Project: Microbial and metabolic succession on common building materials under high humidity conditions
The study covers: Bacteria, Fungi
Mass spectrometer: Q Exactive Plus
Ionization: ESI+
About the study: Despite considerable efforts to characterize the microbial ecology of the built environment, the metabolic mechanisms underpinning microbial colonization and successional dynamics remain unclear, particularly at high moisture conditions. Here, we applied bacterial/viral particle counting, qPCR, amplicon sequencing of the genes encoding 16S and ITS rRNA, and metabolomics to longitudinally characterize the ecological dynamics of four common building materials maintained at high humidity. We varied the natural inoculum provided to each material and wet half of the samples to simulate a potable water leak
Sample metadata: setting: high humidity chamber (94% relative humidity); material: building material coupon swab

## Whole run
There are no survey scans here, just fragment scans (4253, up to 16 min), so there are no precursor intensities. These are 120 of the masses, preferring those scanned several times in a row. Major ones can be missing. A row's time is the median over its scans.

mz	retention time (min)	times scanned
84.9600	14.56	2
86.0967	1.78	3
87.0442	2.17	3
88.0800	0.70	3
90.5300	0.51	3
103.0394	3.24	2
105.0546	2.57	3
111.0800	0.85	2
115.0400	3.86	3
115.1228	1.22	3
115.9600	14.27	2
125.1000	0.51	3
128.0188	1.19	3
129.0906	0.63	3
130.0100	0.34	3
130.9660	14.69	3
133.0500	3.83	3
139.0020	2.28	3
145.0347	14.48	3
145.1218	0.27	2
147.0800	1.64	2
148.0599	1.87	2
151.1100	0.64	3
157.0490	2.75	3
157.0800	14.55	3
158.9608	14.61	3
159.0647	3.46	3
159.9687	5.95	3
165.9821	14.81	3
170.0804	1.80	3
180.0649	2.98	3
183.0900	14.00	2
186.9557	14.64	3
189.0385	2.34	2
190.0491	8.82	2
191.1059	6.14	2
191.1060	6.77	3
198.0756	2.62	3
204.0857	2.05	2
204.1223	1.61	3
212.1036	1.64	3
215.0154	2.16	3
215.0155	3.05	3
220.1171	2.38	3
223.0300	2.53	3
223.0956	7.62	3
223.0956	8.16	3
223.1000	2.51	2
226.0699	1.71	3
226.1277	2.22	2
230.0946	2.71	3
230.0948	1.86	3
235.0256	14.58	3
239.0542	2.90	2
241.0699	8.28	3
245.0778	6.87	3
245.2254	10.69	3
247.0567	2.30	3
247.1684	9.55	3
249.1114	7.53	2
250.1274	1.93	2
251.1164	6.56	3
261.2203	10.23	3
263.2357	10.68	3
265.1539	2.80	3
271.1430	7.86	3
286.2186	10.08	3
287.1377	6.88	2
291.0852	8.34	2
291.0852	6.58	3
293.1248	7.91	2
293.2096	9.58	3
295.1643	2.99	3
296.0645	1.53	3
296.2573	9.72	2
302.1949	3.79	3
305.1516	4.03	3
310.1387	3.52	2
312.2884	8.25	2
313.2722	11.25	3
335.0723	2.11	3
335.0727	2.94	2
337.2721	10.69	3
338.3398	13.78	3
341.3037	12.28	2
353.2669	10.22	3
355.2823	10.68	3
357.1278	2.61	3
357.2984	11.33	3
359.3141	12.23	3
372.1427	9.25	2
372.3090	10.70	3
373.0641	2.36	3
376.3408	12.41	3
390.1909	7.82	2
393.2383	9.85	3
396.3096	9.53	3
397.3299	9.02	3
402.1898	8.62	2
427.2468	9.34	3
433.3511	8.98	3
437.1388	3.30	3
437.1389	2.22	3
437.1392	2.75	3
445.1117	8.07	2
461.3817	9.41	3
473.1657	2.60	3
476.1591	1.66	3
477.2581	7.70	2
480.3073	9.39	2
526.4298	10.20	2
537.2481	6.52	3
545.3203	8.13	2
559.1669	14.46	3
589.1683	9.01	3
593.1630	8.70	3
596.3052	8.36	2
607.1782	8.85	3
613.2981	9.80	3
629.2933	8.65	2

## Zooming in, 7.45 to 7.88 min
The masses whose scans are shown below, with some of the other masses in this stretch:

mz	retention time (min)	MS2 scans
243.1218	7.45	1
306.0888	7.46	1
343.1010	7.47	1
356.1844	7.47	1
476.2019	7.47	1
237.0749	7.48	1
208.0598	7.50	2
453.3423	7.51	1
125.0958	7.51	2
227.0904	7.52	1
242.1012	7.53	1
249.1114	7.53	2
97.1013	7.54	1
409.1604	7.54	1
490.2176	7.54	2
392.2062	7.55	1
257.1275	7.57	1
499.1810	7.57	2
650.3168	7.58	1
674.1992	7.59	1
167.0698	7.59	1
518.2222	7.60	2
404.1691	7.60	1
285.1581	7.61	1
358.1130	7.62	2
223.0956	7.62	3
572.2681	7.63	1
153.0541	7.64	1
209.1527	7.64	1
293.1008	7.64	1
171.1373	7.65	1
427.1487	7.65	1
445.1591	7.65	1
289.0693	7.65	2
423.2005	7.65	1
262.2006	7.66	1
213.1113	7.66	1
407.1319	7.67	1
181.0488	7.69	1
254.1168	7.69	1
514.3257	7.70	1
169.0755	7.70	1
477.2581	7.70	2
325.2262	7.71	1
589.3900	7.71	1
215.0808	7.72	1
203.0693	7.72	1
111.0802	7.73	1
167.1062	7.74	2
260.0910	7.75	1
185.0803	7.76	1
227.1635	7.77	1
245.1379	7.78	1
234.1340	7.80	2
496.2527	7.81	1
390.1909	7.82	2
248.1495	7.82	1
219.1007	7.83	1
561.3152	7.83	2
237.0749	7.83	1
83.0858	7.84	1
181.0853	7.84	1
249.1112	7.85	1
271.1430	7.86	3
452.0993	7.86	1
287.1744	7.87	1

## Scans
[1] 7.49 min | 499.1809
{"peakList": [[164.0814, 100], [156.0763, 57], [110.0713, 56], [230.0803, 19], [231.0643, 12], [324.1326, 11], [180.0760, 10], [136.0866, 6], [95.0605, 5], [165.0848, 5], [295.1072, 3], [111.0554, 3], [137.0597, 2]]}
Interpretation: Small ions: 156.0763 C6H10N3O2+, 136.0866 C7H10N3+, 110.0713 C5H8N3+, 95.0605 C5H7N2+. Often a marker: 110.0713 (histidine immonium); isomers are possible. No formula scored well. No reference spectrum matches.

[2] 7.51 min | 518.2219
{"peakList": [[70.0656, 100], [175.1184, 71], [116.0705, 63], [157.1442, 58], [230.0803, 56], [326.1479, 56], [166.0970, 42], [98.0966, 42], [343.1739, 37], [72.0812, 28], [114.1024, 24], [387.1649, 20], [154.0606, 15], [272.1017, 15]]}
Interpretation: Ion formula probably C23H36NO12+. This ion alone may not settle the call. (p = 0.63).
Fragment ions:
- 387.1649 C18H27O9+
- 343.1739 C17H27O7+
- 230.0803 C13H12NO3+
- 116.0705 C5H10NO2+
- 98.0966 C6H12N+
- 72.0812 C4H10N+
- 70.0656 C4H8N+

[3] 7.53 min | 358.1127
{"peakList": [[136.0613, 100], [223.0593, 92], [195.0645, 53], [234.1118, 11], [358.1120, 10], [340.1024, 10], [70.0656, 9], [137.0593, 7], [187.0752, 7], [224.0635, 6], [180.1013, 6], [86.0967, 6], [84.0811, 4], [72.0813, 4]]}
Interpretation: Ion formula probably C15H20NO9+. This spectrum alone may not be enough to confirm it. (p = 0.55).
Fragment ions:
- 358.1120 C15H20NO9+ (precursor)
- 340.1024 C15H18NO8+ (loss of H2O)
- 234.1118 C13H16NO3+
- 223.0593 C11H11O5+
- 195.0645 C10H11O4+
- 187.0752 C12H11O2+
- 180.1013 C10H14NO2+
- 137.0593 C8H9O2+
- 136.0613 C4H10NO4+
- 86.0967 C5H12N+
- 84.0811 C5H10N+
- 70.0656 C4H8N+

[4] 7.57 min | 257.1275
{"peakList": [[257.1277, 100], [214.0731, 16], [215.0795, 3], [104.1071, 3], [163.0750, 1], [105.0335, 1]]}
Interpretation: Ion formula C15H17N2O2+; adduct and structure open. (p = 0.98).
Fragment ions:
- 257.1277 C15H17N2O2+ (precursor)
- 214.0731 C12H10N2O2+•
- 163.0750 C10H11O2+ (loss of C5H6N2)

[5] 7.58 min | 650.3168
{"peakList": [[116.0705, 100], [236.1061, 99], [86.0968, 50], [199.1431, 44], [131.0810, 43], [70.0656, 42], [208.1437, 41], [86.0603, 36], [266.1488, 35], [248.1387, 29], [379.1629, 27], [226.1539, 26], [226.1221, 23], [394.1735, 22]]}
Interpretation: Small ions: 131.0810 C5H11N2O2+, 116.0705 C5H10NO2+, 86.0968 C5H12N+, 86.0603 C4H8NO+, 70.0656 C4H8N+. Often a marker: 86.0968 (leucine or isoleucine immonium), 70.0656 (proline immonium); isomers are possible. No formula scored well. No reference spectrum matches.

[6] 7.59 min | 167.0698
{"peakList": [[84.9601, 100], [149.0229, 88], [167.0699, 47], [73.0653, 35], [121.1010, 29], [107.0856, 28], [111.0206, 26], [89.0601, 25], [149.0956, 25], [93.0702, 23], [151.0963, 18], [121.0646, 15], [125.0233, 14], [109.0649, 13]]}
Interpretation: Likely formula C9H10O3 ([M+H]+, ion C9H11O3+). Some main peaks are unassigned, so the spectrum may be mixed.

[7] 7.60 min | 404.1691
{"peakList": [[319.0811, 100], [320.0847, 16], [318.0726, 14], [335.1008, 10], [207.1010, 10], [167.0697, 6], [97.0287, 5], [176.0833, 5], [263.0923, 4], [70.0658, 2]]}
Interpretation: Ion formula probably C21H26NO7+. This ion alone may not settle the call. (p = 0.51).
Fragment ions:
- 319.0811 C16H15O7+ (loss of C5H11N)
- 318.0726 C16H14O7+•
- 207.1010 C12H15O3+
- 167.0697 C9H11O3+
- 97.0287 C5H5O2+

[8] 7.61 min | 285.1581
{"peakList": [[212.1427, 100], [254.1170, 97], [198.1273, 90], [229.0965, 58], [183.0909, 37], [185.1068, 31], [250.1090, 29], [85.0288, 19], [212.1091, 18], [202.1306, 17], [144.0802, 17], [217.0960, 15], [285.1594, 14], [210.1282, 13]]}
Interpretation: Likely formula C17H20N2O2 ([M+H]+, ion C17H21N2O2+). (p = 0.98).
Fragment ions:
- 285.1594 C17H21N2O2+ (precursor)
- 254.1170 C16H16NO2+ (loss of CH5N)
- 229.0965 C13H13N2O2+ (loss of C4H8)
- 217.0960 C12H13N2O2+ (loss of C5H8)
- 212.1427 C15H18N+ (loss of C2H3NO2)
- 210.1282 C15H16N+ (loss of C2H5NO2)
- 198.1273 C14H16N+ (loss of C3H5NO2)
- 185.1068 C12H13N2+
- 183.0909 C12H11N2+
- 144.0802 C10H10N+
- 85.0288 C4H5O2+
Chance of each structure for C17H20N2O2 [M+H]+:
- Penipaline A, CC(C)=CCc1cccc2c3c([nH]c12)CNC(C(=O)O)C3 (36%)
- CC(C)=CC1c2cccc3[nH]cc(c23)CC(C(=O)O)N1C (in silico) (4%)
- something else (60%)

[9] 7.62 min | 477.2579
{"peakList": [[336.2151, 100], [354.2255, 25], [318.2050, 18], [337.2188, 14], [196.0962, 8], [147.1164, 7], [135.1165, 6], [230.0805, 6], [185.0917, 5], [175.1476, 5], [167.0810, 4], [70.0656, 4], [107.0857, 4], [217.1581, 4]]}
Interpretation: Small ions: 147.1164 C11H15+, 135.1165 C10H15+. No formula scored well. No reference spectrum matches.

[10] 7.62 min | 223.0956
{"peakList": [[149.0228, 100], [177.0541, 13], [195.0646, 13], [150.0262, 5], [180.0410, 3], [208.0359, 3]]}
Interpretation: Diethyl phthalate, CCOC(=O)c1ccccc1C(=O)OCC or a close isomer (C12H14O4, [M+H]+). (p = 0.91). Class: Benzene and substituted derivatives.
Fragment ions:
- 195.0646 C10H11O4+ (loss of C2H4)
- 177.0541 C10H9O3+ (loss of C2H6O)
- 149.0228 C8H5O3+ (loss of C4H10O)
Chance of each structure for C12H14O4 [M+H]+:
- Diethyl phthalate, CCOC(=O)c1ccccc1C(=O)OCC (46%)
- something else (54%)

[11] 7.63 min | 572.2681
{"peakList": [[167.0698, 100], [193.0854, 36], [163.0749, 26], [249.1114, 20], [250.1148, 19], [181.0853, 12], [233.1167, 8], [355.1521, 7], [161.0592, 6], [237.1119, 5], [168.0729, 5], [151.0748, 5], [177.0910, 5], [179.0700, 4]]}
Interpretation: [M+NH4]+ of C27H38O12; a weak lead is Ssioriside, COc1cc(CC(CO)C(COC2OCC(O)C(O)C2O)Cc2cc(OC)c(O)c(OC)c2)cc(OC)c1O or something close to it. (p = 0.67). Class: Lignan glycosides.
Fragment ions:
- 249.1114 C14H17O4+
- 237.1119 C13H17O4+
- 233.1167 C14H17O3+
- 193.0854 C11H13O3+
- 181.0853 C10H13O3+
- 179.0700 C10H11O3+
- 177.0910 C11H13O2+
- 167.0698 C9H11O3+
- 163.0749 C10H11O2+
- 161.0592 C10H9O2+
- 151.0748 C9H11O2+

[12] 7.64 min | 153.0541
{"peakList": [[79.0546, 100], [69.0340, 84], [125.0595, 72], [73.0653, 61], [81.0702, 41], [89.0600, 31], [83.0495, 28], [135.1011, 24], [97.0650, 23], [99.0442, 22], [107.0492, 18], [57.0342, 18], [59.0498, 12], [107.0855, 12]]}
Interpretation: Ion formula C8H9O3+; adduct and structure open. (p = 0.99).
Fragment ions:
- 125.0595 C7H9O2+ (loss of CO)
- 107.0492 C7H7O+ (loss of CH2O2)
- 99.0442 C5H7O2+ (loss of C3H2O)
- 97.0650 C6H9O+ (loss of C2O2)
- 83.0495 C5H7O+ (loss of C3H2O2)
- 81.0702 C6H9+ (loss of C2O3)
- 79.0546 C6H7+ (loss of C2H2O3)
- 69.0340 C4H5O+ (loss of C4H4O2)
- 57.0342 C3H5O+ (loss of C5H4O2)

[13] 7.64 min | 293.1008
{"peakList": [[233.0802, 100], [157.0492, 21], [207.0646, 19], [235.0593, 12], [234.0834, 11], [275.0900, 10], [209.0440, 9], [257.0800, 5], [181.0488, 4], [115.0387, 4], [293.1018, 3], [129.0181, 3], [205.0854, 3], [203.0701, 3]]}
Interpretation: Likely formula C15H16O6 ([M+H]+, ion C15H17O6+). (p = 0.94).
Fragment ions:
- 293.1018 C15H17O6+ (precursor)
- 257.0800 C15H13O4+ (loss of 2 H2O)
- 235.0593 C12H11O5+ (loss of C3H6O)
- 233.0802 C13H13O4+ (loss of C2H4O2)
- 209.0440 C10H9O5+ (loss of C5H8O)
- 207.0646 C11H11O4+ (loss of C4H6O2)
- 157.0492 C7H9O4+

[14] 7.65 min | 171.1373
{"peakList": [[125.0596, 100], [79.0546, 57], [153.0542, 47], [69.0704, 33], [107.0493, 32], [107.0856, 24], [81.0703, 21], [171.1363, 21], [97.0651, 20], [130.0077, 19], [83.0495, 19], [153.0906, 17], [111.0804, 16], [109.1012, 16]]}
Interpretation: Likely formula C10H18O2 ([M+H]+, ion C10H19O2+). (p = 0.94).
Fragment ions:
- 171.1363 C10H19O2+ (precursor)
- 111.0804 C7H11O+ (loss of C3H8O)
- 109.1012 C8H13+ (loss of C2H6O2)
- 107.0856 C8H11+
- 97.0651 C6H9O+ (loss of C4H10O)
- 83.0495 C5H7O+ (loss of C5H12O)
- 81.0703 C6H9+ (loss of C4H10O2)
- 79.0546 C6H7+
- 69.0704 C5H9+

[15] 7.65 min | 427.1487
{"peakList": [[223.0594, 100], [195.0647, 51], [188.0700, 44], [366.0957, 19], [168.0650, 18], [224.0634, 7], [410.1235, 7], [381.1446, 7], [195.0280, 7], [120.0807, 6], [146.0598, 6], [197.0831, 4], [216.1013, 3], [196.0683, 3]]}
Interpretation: Likely formula C22H22N2O7 ([M+H]+, ion C22H23N2O7+). (p = 0.95).
Fragment ions:
- 410.1235 C22H20NO7+ (loss of NH3)
- 381.1446 C21H21N2O5+ (loss of CH2O2)
- 366.0957 C20H16NO6+ (loss of C2H7NO)
- 223.0594 C11H11O5+
- 195.0647 C10H11O4+
- 195.0280 C9H7O5+
- 188.0700 C11H10NO2+
- 168.0650 C8H10NO3+
- 146.0598 C9H8NO+
- 120.0807 C8H10N+

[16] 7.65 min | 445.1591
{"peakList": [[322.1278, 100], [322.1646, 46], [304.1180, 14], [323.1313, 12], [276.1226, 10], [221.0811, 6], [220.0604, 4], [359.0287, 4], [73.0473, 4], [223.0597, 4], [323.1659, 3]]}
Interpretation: Ion formula probably C22H25N2O8+. This ion alone may not settle the call. (p = 0.88).
Fragment ions:
- 322.1278 C16H20NO6+
- 304.1180 C16H18NO5+
- 276.1226 C15H18NO4+
- 221.0811 C12H13O4+
- 220.0604 C11H10NO4+

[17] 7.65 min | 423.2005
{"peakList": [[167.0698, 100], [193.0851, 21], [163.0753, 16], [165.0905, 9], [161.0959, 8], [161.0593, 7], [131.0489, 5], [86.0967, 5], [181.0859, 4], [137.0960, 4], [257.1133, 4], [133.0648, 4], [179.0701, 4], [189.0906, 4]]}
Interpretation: [M+H]+ of C22H30O8; best candidate, uncertain: 5,5'-Dimethoxysecoisolariciresinol, COc1cc(CC(CO)C(CO)Cc2cc(OC)c(O)c(OC)c2)cc(OC)c1O. (p = 0.52). Class: Dibenzylbutane lignans.
Fragment ions:
- 193.0851 C11H13O3+
- 181.0859 C10H13O3+
- 167.0698 C9H11O3+
- 165.0905 C10H13O2+
- 163.0753 C10H11O2+
- 161.0959 C11H13O+
- 161.0593 C10H9O2+
- 137.0960 C9H13O+
- 133.0648 C9H9O+
- 131.0489 C9H7O+
Chance of each structure for C22H30O8 [M+H]+:
- 5,5'-Dimethoxysecoisolariciresinol, COc1cc(CC(CO)C(CO)Cc2cc(OC)c(O)c(OC)c2)cc(OC)c1O (52%)
- COc1cc(CC(O)C(O)CC(O)CCc2cc(OC)c(O)c(OC)c2)ccc1O (4%)
- something else (44%)

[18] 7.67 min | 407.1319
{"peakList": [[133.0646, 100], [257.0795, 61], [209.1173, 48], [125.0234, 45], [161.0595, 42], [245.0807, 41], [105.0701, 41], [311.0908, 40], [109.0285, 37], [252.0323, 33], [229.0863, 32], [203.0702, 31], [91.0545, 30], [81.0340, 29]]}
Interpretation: Neutral losses: C6H10O5 to 245.0807. Small ions: 125.0234 C6H5O3+, 109.0285 C6H5O2+, 105.0701 C8H9+, 91.0545 C7H7+, 81.0340 C5H5O+. Often a marker: 91.0545 (benzyl or tropylium); isomers are possible. No formula scored well. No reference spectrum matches.

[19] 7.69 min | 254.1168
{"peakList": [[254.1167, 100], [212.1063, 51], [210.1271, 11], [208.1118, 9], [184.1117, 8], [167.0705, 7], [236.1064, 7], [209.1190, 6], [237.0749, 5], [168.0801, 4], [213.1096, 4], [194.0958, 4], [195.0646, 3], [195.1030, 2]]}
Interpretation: Ion formula C16H16NO2+; adduct and structure open. (p = 0.99).
Fragment ions:
- 254.1167 C16H16NO2+ (precursor)
- 236.1064 C16H14NO+ (loss of H2O)
- 212.1063 C14H14NO+ (loss of C2H2O)
- 210.1271 C15H16N+ (loss of CO2)
- 209.1190 C15H15N+•
- 208.1118 C15H14N+ (loss of CH2O2)
- 194.0958 C14H12N+ (loss of C2H4O2)
- 184.1117 C13H14N+ (loss of C3H2O2)
- 168.0801 C12H10N+ (loss of C4H6O2)

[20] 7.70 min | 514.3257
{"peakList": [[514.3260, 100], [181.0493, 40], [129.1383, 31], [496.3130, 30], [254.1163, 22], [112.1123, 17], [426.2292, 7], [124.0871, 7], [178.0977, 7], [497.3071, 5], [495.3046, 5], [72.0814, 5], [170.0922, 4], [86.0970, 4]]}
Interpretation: Small ions: 170.0922 C7H12N3O2+, 129.1383 C7H17N2+, 124.0871 C6H10N3+, 112.1123 C7H14N+, 86.0970 C5H12N+. No formula scored well. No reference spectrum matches.

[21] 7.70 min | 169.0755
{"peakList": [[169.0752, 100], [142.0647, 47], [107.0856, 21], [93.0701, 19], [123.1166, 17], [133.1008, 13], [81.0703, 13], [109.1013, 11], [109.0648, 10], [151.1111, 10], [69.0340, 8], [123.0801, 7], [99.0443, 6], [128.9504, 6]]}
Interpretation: Ion formula C11H9N2+; adduct and structure open. May be an in-source fragment.

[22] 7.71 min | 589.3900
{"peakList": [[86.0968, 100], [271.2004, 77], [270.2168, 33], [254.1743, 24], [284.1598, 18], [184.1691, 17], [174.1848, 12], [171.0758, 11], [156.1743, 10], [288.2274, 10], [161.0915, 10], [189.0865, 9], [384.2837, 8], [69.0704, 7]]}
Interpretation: Likely formula C27H52N6O8 ([M+H]+, ion C27H53N6O8+). (p = 0.90).
Fragment ions:
- 288.2274 C14H30N3O3+
- 284.1598 C13H22N3O4+
- 270.2168 C14H28N3O2+
- 254.1743 C14H24NO3+
- 189.0865 C7H13N2O4+
- 184.1691 C11H22NO+
- 174.1848 C10H24NO+
- 171.0758 C7H11N2O3+
- 161.0915 C6H13N2O3+
- 156.1743 C10H22N+
- 86.0968 C5H12N+
- 69.0704 C5H9+

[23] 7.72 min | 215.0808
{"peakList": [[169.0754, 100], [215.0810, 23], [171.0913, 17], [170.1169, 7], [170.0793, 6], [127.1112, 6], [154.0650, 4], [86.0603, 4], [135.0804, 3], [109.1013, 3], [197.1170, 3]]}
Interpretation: Ion formula C12H11N2O2+; adduct and structure open. (p = 1.00).
Fragment ions:
- 215.0810 C12H11N2O2+ (precursor)
- 171.0913 C11H11N2+ (loss of CO2)
- 169.0754 C11H9N2+ (loss of CH2O2)

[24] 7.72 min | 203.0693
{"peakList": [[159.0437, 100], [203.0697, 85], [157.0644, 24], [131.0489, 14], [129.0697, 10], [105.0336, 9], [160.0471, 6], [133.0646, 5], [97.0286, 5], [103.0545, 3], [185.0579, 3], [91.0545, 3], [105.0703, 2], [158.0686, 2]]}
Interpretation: Ion formula C12H11O3+; adduct and structure open. (p = 1.00).
Fragment ions:
- 203.0697 C12H11O3+ (precursor)
- 159.0437 C10H7O2+ (loss of C2H4O)
- 157.0644 C11H9O+ (loss of CH2O2)
- 133.0646 C9H9O+ (loss of C3H2O2)
- 131.0489 C9H7O+ (loss of C3H4O2)
- 129.0697 C10H9+ (loss of C2H2O3)
- 105.0336 C7H5O+ (loss of C5H6O2)
- 97.0286 C5H5O2+

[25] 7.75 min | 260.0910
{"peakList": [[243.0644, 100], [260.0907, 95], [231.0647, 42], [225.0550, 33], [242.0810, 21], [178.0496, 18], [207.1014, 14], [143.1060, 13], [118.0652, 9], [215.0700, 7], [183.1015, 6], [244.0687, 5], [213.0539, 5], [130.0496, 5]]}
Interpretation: Ion formula C14H14NO4+; adduct and structure open. (p = 1.00).
Fragment ions:
- 260.0907 C14H14NO4+ (precursor)
- 243.0644 C14H11O4+ (loss of NH3)
- 242.0810 C14H12NO3+ (loss of H2O)
- 231.0647 C13H11O4+ (loss of CH3N)
- 225.0550 C14H9O3+ (loss of H2O + NH3)
- 215.0700 C13H11O3+ (loss of CH3NO)
- 213.0539 C13H9O3+ (loss of CH5NO)
- 178.0496 C9H8NO3+ (loss of C5H6O)

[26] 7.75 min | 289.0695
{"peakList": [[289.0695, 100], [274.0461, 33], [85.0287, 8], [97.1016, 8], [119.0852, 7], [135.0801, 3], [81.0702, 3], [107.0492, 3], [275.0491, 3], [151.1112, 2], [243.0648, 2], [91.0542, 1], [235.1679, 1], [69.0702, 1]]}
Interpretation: Likely formula C15H12O6 ([M+H]+, ion C15H13O6+). (p = 1.00).
Fragment ions:
- 289.0695 C15H13O6+ (precursor)
- 274.0461 C14H10O6+•
- 243.0648 C14H11O4+ (loss of CH2O2)
- 107.0492 C7H7O+
- 91.0542 C7H7+
- 85.0287 C4H5O2+
Chance of each structure for C15H12O6 [M+H]+:
- Methylswertianin, COc1cc(O)c2c(=O)c3c(O)c(OC)ccc3oc2c1 (7%)
- 1,6-dihydroxy-4,7-dimethoxyxanthen-9-one, COc1cc2c(=O)c3c(O)ccc(OC)c3oc2cc1O (3%)
- something else (90%)

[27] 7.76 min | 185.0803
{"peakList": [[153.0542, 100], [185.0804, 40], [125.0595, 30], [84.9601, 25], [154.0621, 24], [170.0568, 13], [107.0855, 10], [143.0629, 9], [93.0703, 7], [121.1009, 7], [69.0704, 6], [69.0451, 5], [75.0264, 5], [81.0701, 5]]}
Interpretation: Likely formula C9H12O4 ([M+H]+, ion C9H13O4+). (p = 0.96).
Fragment ions:
- 185.0804 C9H13O4+ (precursor)
- 170.0568 C8H10O4+•
- 154.0621 C8H10O3+•
- 153.0542 C8H9O3+ (loss of CH4O)
- 125.0595 C7H9O2+ (loss of C2H4O2)
- 107.0855 C8H11+ (loss of CH2O4)
- 93.0703 C7H9+ (loss of C2H4O4)
- 81.0701 C6H9+
- 69.0704 C5H9+

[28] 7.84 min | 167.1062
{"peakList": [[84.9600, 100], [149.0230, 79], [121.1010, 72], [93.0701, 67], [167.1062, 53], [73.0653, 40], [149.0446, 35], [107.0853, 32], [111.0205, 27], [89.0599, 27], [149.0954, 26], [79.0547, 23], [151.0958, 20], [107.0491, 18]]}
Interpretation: Likely formula C10H14O2 ([M+H]+, ion C10H15O2+). (p = 0.80).
Fragment ions:
- 167.1062 C10H15O2+ (precursor)
- 149.0954 C10H13O+ (loss of H2O)
- 121.1010 C9H13+ (loss of CH2O2)
- 107.0853 C8H11+ (loss of C2H4O2)
- 107.0491 C7H7O+ (loss of C3H8O)
- 93.0701 C7H9+ (loss of C3H6O2)
- 79.0547 C6H7+ (loss of C4H8O2)
- 73.0653 C4H9O+ (loss of C6H6O)
Chance of each structure for C10H14O2 [M+H]+:
- C=C(C)C1CC(=O)C2(C)OC2C1 (35%)
- Nepetalactone, CC1=COC(=O)C2C(C)CCC12 (11%)
- Wine lactone, CC1=CC2OC(=O)C(C)C2CC1 (7%)
- something else (47%)

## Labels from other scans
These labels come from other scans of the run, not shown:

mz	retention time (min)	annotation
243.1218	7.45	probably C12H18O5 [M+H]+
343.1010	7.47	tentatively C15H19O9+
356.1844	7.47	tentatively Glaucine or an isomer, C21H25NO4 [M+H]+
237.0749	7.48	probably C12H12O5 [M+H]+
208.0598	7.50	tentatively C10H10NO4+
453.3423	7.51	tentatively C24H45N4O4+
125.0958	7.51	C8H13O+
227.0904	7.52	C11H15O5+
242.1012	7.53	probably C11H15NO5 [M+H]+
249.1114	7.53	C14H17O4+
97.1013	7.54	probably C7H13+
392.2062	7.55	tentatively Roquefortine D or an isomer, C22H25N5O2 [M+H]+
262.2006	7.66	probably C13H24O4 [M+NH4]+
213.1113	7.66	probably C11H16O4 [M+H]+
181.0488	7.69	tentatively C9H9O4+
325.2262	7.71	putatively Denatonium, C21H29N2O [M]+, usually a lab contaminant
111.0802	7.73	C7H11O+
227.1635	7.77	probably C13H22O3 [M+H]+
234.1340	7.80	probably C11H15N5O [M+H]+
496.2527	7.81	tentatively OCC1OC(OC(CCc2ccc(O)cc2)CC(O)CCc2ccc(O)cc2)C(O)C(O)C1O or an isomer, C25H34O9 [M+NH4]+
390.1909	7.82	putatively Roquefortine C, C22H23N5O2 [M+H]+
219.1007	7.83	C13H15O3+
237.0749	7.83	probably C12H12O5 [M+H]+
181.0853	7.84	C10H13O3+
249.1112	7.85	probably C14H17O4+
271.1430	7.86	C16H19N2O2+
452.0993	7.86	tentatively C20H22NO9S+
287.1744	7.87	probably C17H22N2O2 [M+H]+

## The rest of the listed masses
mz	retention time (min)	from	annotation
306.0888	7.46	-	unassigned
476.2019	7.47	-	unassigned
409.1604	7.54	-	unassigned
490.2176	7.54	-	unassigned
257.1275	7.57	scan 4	C15H17N2O2+
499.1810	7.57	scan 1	unassigned
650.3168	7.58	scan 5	unassigned
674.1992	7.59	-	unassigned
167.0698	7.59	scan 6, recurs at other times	probably C9H10O3 [M+H]+ (the spectrum may be mixed) (perhaps background, or a peak's tail)
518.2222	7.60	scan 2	tentatively C23H36NO12+
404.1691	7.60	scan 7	tentatively C21H26NO7+
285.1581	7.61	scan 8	probably C17H20N2O2 [M+H]+
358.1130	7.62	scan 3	tentatively C15H20NO9+
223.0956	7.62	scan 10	Diethyl phthalate or an isomer, C12H14O4 [M+H]+, usually a lab contaminant
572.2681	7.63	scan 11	tentatively Ssioriside or an isomer, C27H38O12 [M+NH4]+
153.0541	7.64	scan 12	C8H9O3+
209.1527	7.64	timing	probably [M+H-2H2O]+ of the molecule that gives 262.2006 (C13H24O4)
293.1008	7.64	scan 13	probably C15H16O6 [M+H]+
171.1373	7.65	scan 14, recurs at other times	probably C10H18O2 [M+H]+ (perhaps background, or a peak's tail)
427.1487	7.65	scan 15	probably C22H22N2O7 [M+H]+
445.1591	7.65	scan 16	tentatively C22H25N2O8+
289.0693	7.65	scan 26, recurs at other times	probably C15H12O6 [M+H]+ (perhaps background, or a peak's tail)
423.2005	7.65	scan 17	tentatively 5,5'-Dimethoxysecoisolariciresinol, C22H30O8 [M+H]+
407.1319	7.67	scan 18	unassigned
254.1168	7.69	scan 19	C16H16NO2+
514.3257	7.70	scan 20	unassigned
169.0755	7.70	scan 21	probably C11H9N2+
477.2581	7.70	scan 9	unassigned
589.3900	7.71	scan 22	probably C27H52N6O8 [M+H]+
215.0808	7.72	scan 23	C12H11N2O2+
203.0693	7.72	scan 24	C12H11O3+
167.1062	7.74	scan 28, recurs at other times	probably C10H14O2 [M+H]+ (perhaps background, or a peak's tail)
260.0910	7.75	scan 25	C14H14NO4+
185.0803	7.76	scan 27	probably C9H12O4 [M+H]+
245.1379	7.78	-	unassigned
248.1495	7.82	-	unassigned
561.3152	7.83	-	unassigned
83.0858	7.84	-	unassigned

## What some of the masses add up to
- At 7.66 min, 2 masses probably come from one molecule, C13H24O4: 262.2006 [M+NH4]+ and 209.1527 [M+H-2H2O]+.